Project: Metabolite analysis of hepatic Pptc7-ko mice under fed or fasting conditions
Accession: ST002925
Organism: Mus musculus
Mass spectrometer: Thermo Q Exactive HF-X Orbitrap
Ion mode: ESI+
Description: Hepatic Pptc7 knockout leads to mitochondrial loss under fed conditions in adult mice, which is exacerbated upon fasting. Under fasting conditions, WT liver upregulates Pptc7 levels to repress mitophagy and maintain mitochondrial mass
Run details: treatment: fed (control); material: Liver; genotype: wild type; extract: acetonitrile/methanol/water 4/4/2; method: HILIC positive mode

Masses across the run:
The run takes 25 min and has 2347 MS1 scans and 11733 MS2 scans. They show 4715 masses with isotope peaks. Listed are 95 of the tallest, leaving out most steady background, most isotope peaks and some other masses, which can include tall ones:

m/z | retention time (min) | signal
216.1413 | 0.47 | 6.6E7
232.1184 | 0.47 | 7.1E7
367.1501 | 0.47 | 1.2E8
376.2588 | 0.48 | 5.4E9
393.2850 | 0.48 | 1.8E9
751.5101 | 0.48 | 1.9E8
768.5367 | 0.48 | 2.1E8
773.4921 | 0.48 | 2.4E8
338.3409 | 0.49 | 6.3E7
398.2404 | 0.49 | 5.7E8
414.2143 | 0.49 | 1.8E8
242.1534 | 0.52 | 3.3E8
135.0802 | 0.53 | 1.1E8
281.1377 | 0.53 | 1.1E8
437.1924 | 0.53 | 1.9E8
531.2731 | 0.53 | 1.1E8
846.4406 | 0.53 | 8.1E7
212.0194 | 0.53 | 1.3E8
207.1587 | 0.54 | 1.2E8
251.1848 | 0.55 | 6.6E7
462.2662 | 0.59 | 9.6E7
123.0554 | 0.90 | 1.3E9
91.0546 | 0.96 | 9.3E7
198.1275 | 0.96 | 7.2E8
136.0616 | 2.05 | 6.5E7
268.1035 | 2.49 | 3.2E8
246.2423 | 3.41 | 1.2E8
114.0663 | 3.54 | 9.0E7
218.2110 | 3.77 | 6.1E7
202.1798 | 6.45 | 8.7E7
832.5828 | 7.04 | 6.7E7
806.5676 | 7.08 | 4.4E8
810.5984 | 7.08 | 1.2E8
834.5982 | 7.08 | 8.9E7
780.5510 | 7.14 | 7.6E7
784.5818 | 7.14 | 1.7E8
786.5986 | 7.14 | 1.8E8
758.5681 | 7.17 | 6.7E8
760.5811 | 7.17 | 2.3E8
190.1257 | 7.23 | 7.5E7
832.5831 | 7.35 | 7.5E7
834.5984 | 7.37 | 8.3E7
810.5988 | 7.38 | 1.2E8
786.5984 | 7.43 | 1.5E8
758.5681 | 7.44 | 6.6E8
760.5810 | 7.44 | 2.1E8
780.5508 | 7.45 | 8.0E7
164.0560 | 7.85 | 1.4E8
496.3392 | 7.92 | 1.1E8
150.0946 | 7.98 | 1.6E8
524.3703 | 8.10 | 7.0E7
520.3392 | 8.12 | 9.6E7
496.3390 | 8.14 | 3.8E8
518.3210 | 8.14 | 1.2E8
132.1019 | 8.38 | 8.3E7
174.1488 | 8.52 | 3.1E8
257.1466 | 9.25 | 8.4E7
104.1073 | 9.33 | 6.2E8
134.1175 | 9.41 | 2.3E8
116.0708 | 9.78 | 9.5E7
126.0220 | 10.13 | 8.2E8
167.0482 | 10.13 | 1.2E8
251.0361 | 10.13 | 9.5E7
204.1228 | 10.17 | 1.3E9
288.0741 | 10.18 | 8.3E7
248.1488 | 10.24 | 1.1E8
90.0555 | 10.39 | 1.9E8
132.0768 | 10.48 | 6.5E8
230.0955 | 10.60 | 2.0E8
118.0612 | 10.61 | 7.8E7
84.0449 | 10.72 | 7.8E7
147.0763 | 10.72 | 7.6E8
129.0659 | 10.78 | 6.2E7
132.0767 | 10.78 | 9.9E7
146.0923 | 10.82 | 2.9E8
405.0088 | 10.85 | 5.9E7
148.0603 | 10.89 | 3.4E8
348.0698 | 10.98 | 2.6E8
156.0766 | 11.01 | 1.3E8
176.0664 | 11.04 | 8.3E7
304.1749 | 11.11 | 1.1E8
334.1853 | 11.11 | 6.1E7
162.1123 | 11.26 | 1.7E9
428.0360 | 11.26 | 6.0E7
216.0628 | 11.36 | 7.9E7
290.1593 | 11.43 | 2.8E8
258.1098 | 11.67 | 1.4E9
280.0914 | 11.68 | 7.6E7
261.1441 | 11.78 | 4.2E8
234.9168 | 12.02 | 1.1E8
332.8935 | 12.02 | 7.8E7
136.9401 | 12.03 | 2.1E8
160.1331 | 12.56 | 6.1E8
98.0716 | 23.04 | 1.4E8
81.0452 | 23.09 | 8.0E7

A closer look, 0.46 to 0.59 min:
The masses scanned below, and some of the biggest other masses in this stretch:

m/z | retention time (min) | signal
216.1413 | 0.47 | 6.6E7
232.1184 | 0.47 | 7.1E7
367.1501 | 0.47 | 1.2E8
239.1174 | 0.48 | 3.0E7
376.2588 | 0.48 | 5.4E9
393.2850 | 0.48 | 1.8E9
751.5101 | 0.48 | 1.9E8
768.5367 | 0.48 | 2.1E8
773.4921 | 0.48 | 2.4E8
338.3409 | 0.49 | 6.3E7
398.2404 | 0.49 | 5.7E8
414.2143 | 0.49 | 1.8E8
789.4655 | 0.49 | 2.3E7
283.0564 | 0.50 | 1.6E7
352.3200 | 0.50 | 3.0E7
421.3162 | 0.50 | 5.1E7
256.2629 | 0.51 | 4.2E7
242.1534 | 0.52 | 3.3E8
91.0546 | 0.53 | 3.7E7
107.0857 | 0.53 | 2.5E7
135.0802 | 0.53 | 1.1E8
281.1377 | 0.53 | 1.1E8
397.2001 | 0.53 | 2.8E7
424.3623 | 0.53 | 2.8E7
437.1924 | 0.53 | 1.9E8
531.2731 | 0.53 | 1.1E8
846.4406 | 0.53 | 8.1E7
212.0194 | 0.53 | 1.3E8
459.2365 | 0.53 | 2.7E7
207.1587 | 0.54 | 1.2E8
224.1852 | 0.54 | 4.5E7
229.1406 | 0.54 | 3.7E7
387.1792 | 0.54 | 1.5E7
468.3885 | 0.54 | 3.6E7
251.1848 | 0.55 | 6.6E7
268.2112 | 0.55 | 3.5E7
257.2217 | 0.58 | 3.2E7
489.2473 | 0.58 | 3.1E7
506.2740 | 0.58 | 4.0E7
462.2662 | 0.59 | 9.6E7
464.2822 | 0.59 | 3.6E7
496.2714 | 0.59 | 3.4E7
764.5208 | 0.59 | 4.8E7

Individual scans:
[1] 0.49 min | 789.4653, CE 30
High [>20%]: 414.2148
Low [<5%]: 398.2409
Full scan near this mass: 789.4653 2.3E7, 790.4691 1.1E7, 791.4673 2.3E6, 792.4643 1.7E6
Best ion formula, uncertain: C42H66KN6O6+. Another ion of the same compound would help confirm this.

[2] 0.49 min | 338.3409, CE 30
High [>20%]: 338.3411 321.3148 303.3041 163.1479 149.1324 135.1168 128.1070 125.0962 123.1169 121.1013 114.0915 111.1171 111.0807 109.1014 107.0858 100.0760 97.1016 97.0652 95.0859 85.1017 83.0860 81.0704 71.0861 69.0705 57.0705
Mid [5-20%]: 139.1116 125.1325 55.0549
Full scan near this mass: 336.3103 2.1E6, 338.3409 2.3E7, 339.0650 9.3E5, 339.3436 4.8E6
C22H44NO+; most likely C22H43NO as [M+H]+. No structure assigned. Class: Fatty Acyls.
Fragment ions:
  338.3411 = precursor
  321.3148 = C22H41O+ (NH3 lost)
  303.3041 = C22H39+ (H2O + NH3 lost)
  163.1479 = C12H19+
  149.1324 = C11H17+
  139.1116 = C9H15O+
  135.1168 = C10H15+
  128.1070 = C7H14NO+
  125.1325 = C9H17+
  125.0962 = C8H13O+
  123.1169 = C9H15+
  121.1013 = C9H13+
  114.0915 = C6H12NO+
  111.1171 = C8H15+
  111.0807 = C7H11O+
  109.1014 = C8H13+
  107.0858 = C8H11+
  100.0760 = C5H10NO+
  97.1016 = C7H13+
  97.0652 = C6H9O+
  95.0859 = C7H11+
  85.1017 = C6H13+
  83.0860 = C6H11+
  81.0704 = C6H9+
  71.0861 = C5H11+
  69.0705 = C5H9+
  57.0705 = C4H9+
  55.0549 = C4H7+

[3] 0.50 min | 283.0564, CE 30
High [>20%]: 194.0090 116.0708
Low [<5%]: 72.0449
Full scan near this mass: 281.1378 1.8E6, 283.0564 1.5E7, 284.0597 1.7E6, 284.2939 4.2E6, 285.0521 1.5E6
C12H15N2O2S2+; most likely C12H14N2O2S2 as [M+H]+. No structure assigned. Class: Benzothiazoles.
Fragment ions:
  194.0090 = C9H8NS2+ (C3H7NO2 lost)
  116.0708 = C5H10NO2+
  72.0449 = C3H6NO+
Candidates for C12H14N2O2S2 [M+H]+, with the chance of each:
  CN(C)C(=O)OCCSc1nc2ccccc2s1 (in silico) 14%
  something else 86%

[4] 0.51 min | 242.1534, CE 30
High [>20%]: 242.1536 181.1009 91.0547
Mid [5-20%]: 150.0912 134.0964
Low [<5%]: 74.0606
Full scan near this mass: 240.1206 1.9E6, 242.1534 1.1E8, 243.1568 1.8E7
Ion formula C16H20NO+; adduct and structure open. Class: Benzene and substituted derivatives.
Fragment ions:
  242.1536 = precursor
  181.1009 = C14H13+ (C2H7NO lost)
  150.0912 = C9H12NO+ (C7H8 lost)
  134.0964 = C9H12N+
  91.0547 = C7H7+

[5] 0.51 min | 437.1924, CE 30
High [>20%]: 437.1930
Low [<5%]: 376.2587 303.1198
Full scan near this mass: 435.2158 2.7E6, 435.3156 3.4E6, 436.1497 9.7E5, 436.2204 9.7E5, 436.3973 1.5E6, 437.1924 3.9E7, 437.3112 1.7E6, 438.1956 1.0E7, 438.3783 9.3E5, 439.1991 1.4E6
Ion formula C24H30NaO6+; adduct and structure open. A better scan would help confirm this.
Fragment ions:
  437.1930 = precursor
  303.1198 = C15H20NaO5+
Candidates for C24H30O6 [M+Na]+, with the chance of each:
  Eplerenone, COC(=O)C1CC2=CC(=O)CCC2(C)C23OC2CC2(C)C(CCC24CCC(=O)O4)C13 9%
  CCc1ccc(C2OC3COC(c4ccc(CC)cc4)OC3C(C(O)CO)O2)cc1 3%
  something else 88%

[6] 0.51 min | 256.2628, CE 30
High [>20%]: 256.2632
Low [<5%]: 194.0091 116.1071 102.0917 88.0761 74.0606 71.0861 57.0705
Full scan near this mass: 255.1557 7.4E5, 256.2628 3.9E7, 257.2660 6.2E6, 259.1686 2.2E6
[M+H]+ of C16H33NO; probably Palmitamide, CCCCCCCCCCCCCCCC(N)=O or a near isomer. Class: Fatty Acyls.
Fragment ions:
  256.2632 = precursor
  116.1071 = C6H14NO+
  102.0917 = C5H12NO+
  88.0761 = C4H10NO+
  74.0606 = C3H8NO+
  71.0861 = C5H11+
  57.0705 = C4H9+

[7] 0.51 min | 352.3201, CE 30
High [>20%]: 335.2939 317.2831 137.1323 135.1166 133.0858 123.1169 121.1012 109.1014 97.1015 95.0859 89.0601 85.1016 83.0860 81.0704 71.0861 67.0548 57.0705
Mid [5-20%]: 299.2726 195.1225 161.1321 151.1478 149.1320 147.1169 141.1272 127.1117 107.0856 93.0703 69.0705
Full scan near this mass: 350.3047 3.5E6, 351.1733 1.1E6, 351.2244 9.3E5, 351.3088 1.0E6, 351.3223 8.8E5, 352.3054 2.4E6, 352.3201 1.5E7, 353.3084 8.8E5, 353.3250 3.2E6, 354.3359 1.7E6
Ion formula C22H42NO2+; adduct and structure open. Class: Fatty Acyls.
Fragment ions:
  335.2939 = C22H39O2+ (NH3 lost)
  317.2831 = C22H37O+ (H2O + NH3 lost)
  299.2726 = C22H35+ (2 H2O + NH3 lost)
  161.1321 = C12H17+
  151.1478 = C11H19+
  149.1320 = C11H17+
  147.1169 = C11H15+
  141.1272 = C9H17O+
  137.1323 = C10H17+
  135.1166 = C10H15+
  127.1117 = C8H15O+
  123.1169 = C9H15+
  121.1012 = C9H13+
  109.1014 = C8H13+
  107.0856 = C8H11+
  97.1015 = C7H13+
  95.0859 = C7H11+
  93.0703 = C7H9+
  85.1016 = C6H13+
  83.0860 = C6H11+
  81.0704 = C6H9+
  71.0861 = C5H11+
  69.0705 = C5H9+
  67.0548 = C5H7+
  57.0705 = C4H9+

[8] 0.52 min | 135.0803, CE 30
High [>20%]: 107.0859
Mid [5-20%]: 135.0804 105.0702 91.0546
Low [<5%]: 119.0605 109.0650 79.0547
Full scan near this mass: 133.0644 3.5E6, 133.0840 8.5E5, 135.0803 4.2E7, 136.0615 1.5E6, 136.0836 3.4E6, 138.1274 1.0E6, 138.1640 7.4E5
Ion formula C9H11O+; adduct and structure open. Class: Benzene and substituted derivatives.
Fragment ions:
  135.0804 = precursor
  107.0859 = C8H11+ (CO lost)
  105.0702 = C8H9+ (CH2O lost)
  91.0546 = C7H7+ (C2H4O lost)

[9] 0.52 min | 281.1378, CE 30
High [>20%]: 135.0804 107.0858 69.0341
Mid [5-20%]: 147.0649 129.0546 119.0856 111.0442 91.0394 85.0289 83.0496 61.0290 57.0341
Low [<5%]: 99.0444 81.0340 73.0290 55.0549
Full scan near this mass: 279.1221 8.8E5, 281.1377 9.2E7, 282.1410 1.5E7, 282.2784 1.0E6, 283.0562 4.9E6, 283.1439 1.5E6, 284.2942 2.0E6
Ion formula C15H21O5+; adduct and structure open.
Fragment ions:
  147.0649 = C6H11O4+
  135.0804 = C9H11O+
  129.0546 = C6H9O3+
  119.0856 = C9H11+
  111.0442 = C6H7O2+
  107.0858 = C8H11+
  99.0444 = C5H7O2+
  91.0394 = C3H7O3+
  85.0289 = C4H5O2+
  83.0496 = C5H7O+
  81.0340 = C5H5O+
  69.0341 = C4H5O+
  61.0290 = C2H5O2+
  57.0341 = C3H5O+
Candidates for C15H22O6 [M+H-H2O]+, with the chance of each:
  Cc1ccc(C2OC(CO)C(O)C(C(O)CO)O2)cc1C 27%
  Cc1ccc(C2OCC(O)C(C(O)C(O)CO)O2)cc1C 9%
  Cc1ccc(C2OCC(O)C(C(O)C(O)CO)O2)c(C)c1 7%
  something else 57%

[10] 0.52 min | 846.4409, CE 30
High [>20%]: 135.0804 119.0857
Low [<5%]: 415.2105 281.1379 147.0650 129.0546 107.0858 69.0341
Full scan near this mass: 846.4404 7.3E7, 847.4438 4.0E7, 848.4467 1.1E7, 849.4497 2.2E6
Tentatively Dimethyldibenzylidene sorbitol, Cc1ccc(C2OC3COC(c4ccc(C)c(C)c4)OC3C(C(O)CO)O2)cc1C or a related isomer (C24H30O6, [2M+NH4]+). Another ion of the same compound would help confirm this.
Fragment ions:
  147.0650 = C6H11O4+
  135.0804 = C9H11O+
  129.0546 = C6H9O3+
  119.0857 = C9H11+

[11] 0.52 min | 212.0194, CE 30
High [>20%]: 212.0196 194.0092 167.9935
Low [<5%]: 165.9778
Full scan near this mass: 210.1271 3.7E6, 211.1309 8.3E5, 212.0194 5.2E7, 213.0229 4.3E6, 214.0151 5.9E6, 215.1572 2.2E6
[M+H]+ of C9H9NOS2, probably 2-(1,3-benzothiazol-2-ylsulfanyl)ethanol, OCCSc1nc2ccccc2s1. Class: Benzothiazoles.
Fragment ions:
  212.0196 = precursor
  194.0092 = C9H8NS2+ (H2O lost)
  167.9935 = C7H6NS2+ (C2H4O lost)
  165.9778 = C7H4NS2+ (C2H6O lost)
Candidates for C9H9NOS2 [M+H]+, with the chance of each:
  2-(1,3-benzothiazol-2-ylsulfanyl)ethanol, OCCSc1nc2ccccc2s1 79%
  something else 21%

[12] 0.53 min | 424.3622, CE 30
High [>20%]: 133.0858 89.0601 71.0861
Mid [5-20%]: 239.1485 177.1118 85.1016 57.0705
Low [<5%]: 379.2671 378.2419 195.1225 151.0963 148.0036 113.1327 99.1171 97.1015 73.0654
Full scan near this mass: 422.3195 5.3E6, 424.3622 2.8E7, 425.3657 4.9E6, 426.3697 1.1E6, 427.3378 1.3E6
Tentatively Laureth-5, CCCCCCCCCCCCOCCOCCOCCOCCOCCO or a related isomer (C22H46O6, [M+NH4]+). Class: Organooxygen compounds.
Fragment ions:
  239.1485 = C10H23O6+
  99.1171 = C7H15+
  85.1016 = C6H13+
  71.0861 = C5H11+
  57.0705 = C4H9+

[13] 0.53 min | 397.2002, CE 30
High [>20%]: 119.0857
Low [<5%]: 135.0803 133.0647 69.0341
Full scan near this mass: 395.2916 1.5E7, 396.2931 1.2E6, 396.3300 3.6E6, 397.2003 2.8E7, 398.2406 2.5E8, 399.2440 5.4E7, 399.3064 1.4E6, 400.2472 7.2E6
Elutes with scan 10, and the two masses fit one molecule, C24H30O6, as [2M+NH4]+ there and [M+H-H2O]+ here. The ion is then C24H29O5+.
Fragment ions:
  119.0857 = C9H11+

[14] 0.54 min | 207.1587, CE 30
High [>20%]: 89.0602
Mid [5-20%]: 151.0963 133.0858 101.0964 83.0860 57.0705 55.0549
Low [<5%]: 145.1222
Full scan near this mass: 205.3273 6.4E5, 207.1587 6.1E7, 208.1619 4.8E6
Ion formula C10H23O4+; adduct and structure open. Class: Organooxygen compounds.
Fragment ions:
  151.0963 = C6H15O4+ (C4H8 lost)
  133.0858 = C6H13O3+ (C4H10O lost)
  101.0964 = C6H13O+
  89.0602 = C4H9O2+
  83.0860 = C6H11+
  57.0705 = C4H9+
  55.0549 = C4H7+

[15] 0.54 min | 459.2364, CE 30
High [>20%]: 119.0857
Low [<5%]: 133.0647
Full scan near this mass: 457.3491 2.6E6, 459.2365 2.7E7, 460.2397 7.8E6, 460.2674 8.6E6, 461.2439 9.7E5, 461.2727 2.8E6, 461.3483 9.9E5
Ion formula C26H35O7+; adduct and structure open.
Fragment ions:
  119.0857 = C9H11+

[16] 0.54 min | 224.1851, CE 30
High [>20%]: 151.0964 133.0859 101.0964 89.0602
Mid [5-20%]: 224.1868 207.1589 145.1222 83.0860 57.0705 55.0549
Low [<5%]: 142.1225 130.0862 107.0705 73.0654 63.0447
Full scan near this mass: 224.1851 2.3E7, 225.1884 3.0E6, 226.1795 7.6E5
Elutes with scan 14, and the two masses fit one molecule, C10H22O4, as [M+H]+ there and [M+NH4]+ here. Triethylene glycol monobutyl ether, CCCCOCCOCCOCCO; C10H22O4, [M+NH4]+. No standard was run. Class: Organooxygen compounds.
Fragment ions:
  224.1868 = precursor
  207.1589 = C10H23O4+ (NH3 lost)
  151.0964 = C6H15O4+ (piece *OCCOCCOCCO)
  145.1222 = C8H17O2+ (piece *CCOCCOCCCC)
  101.0964 = C6H13O+ (piece *CCOCCCC)
  89.0602 = C4H9O2+ (piece *CCOCCO)
  83.0860 = C6H11+
  57.0705 = C4H9+ (piece *CCCC)
  55.0549 = C4H7+
Candidates for C10H22O4 [M+NH4]+, with the chance of each:
  Triethylene glycol monobutyl ether, CCCCOCCOCCOCCO 99%
  something else 1%

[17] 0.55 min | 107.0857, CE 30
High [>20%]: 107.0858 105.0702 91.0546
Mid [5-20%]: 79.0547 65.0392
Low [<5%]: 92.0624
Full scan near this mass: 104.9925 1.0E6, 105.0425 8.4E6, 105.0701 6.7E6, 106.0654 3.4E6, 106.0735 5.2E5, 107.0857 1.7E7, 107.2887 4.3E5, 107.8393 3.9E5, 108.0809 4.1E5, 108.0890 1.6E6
Elutes with scan 8, whose fragments include this mass, so it may be a piece broken off in the ion source. Without that clue: Ion formula C8H11+; adduct and structure open.
Fragment ions:
  107.0858 = precursor
  91.0546 = C7H7+ (CH4 lost)
  79.0547 = C6H7+ (C2H4 lost)
  65.0392 = C5H5+ (C3H6 lost)
Candidates for C8H12O [M+H-H2O]+, with the chance of each:
  2,5-dimethylcyclohexa-2,4-dien-1-ol, CC1=CC=C(C)C(O)C1 7%
  1,5-dimethylcyclohexa-2,4-dien-1-ol, CC1=CC=CC(C)(O)C1 6%
  1,4-dimethylcyclohexa-2,4-dien-1-ol, CC1=CCC(C)(O)C=C1 5%
  something else 82%

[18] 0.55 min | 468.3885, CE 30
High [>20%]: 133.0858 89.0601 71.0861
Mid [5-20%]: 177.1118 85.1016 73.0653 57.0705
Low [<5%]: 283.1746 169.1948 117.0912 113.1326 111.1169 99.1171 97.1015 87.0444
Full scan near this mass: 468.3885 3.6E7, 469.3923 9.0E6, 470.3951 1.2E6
Tentatively Hexaethylene glycol monododecyl ether, CCCCCCCCCCCCOCCOCCOCCOCCOCCOCCO or a related isomer (C24H50O7, [M+NH4]+). Class: Organooxygen compounds.
Fragment ions:
  99.1171 = C7H15+
  85.1016 = C6H13+
  73.0653 = C4H9O+
  71.0861 = C5H11+
  57.0705 = C4H9+

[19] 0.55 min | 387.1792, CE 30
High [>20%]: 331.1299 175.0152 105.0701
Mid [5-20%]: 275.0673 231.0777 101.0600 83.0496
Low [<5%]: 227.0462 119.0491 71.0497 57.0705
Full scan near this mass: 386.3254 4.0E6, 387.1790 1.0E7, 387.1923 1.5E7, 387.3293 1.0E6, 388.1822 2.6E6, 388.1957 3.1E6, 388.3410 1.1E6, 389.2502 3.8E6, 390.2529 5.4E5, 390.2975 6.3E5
C22H27O6+; most likely C22H26O6 as [M+H]+. No structure assigned. The spectrum may be mixed.

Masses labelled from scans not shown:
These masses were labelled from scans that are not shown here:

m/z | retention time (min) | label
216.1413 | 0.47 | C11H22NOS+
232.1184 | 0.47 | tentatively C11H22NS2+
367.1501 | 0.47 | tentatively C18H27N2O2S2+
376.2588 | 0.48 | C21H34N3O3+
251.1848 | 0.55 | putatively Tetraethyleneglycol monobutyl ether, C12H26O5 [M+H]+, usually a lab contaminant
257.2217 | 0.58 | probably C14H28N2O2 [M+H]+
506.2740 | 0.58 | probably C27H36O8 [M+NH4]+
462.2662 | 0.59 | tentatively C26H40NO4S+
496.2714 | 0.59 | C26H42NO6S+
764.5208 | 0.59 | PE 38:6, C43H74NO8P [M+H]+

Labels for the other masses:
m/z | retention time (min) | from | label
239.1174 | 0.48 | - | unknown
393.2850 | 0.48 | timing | probably [M+NH4]+ of the molecule that gives 376.2588 (C21H33N3O3)
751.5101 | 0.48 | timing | probably [M+H]+ of the molecule that gives 789.4655 (tentatively C42H66N6O6)
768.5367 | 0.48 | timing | probably [M+NH4]+ of the molecule that gives 789.4655 (tentatively C42H66N6O6)
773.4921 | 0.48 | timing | probably [M+Na]+ of the molecule that gives 789.4655 (tentatively C42H66N6O6)
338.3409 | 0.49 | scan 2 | probably C22H43NO [M+H]+
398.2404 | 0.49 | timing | probably [M+Na]+ of the molecule that gives 376.2588 (C21H33N3O3)
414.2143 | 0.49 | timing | probably [M+K]+ of the molecule that gives 376.2588 (C21H33N3O3)
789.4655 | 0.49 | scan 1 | tentatively C42H66KN6O6+, which with 751.5101, 773.4921 and 768.5367 fits [M+K]+ of C42H66N6O6
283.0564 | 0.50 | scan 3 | probably C12H14N2O2S2 [M+H]+
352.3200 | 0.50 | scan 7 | C22H42NO2+
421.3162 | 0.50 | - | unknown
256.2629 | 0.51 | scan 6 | likely Palmitamide or an isomer, C16H33NO [M+H]+, usually a lab contaminant
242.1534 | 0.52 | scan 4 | C16H20NO+
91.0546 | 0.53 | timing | probably an in-source fragment of the molecule that gives 242.1534 (C16H20NO+)
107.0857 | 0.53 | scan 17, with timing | C8H11+, probably an in-source fragment of the molecule that gives 281.1377 (C15H21O5+)
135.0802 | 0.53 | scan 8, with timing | C9H11O+, probably an in-source fragment of the molecule that gives 846.4406 (tentatively Dimethyldibenzylidene sorbitol or an isomer)
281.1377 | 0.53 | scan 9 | C15H21O5+
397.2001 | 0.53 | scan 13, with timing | probably [M+H-H2O]+ of the molecule that gives 846.4406 (tentatively Dimethyldibenzylidene sorbitol or an isomer)
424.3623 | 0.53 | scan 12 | tentatively Laureth-5 or an isomer, C22H46O6 [M+NH4]+, usually a lab contaminant
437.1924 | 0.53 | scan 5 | probably C24H30NaO6+
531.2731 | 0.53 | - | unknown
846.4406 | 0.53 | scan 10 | tentatively Dimethyldibenzylidene sorbitol or an isomer, C24H30O6 [2M+NH4]+
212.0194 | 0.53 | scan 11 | likely 2-(1,3-benzothiazol-2-ylsulfanyl)ethanol, C9H9NOS2 [M+H]+, usually a lab contaminant
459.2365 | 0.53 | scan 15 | C26H35O7+
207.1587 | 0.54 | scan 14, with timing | probably [M+H]+ of the molecule that gives 224.1852 (Triethylene glycol monobutyl ether), usually a lab contaminant
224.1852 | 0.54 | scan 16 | Triethylene glycol monobutyl ether, C10H22O4 [M+NH4]+, usually a lab contaminant
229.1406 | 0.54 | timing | probably [M+Na]+ of the molecule that gives 224.1852 (Triethylene glycol monobutyl ether), usually a lab contaminant
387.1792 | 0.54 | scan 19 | probably C22H26O6 [M+H]+ (the spectrum may be mixed)
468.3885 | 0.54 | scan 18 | tentatively Hexaethylene glycol monododecyl ether or an isomer, C24H50O7 [M+NH4]+, usually a lab contaminant
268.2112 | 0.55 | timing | probably [M+NH4]+ of the molecule that gives 251.1848 (putatively Tetraethyleneglycol monobutyl ether), usually a lab contaminant
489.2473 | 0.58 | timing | probably [M+H]+ of the molecule that gives 506.2740 (C27H36O8)
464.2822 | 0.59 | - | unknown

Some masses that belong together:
- At 0.48 min, 4 masses probably come from one molecule, C21H33N3O3: 376.2588 [M+H]+, 398.2404 [M+Na]+, 393.2850 [M+NH4]+ and 414.2143 [M+K]+.
- At 0.49 min, 4 masses probably come from one molecule, C42H66N6O6: 789.4655 [M+K]+, 751.5101 [M+H]+, 773.4921 [M+Na]+ and 768.5367 [M+NH4]+.
- At 0.53 min, 3 masses probably come from one molecule, tentatively Dimethyldibenzylidene sorbitol or an isomer (C24H30O6): 846.4406 [2M+NH4]+, 397.2001 [M+H-H2O]+ and 135.0802 fragment.
- At 0.54 min, 3 masses probably come from one molecule, Triethylene glycol monobutyl ether (C10H22O4), usually a lab contaminant: 224.1852 [M+NH4]+, 207.1587 [M+H]+ and 229.1406 [M+Na]+.
- At 0.55 min, 2 masses probably come from one molecule, putatively Tetraethyleneglycol monobutyl ether (C12H26O5), usually a lab contaminant: 251.1848 [M+H]+ and 268.2112 [M+NH4]+.
- At 0.58 min, 2 masses probably come from one molecule, C27H36O8: 506.2740 [M+NH4]+ and 489.2473 [M+H]+.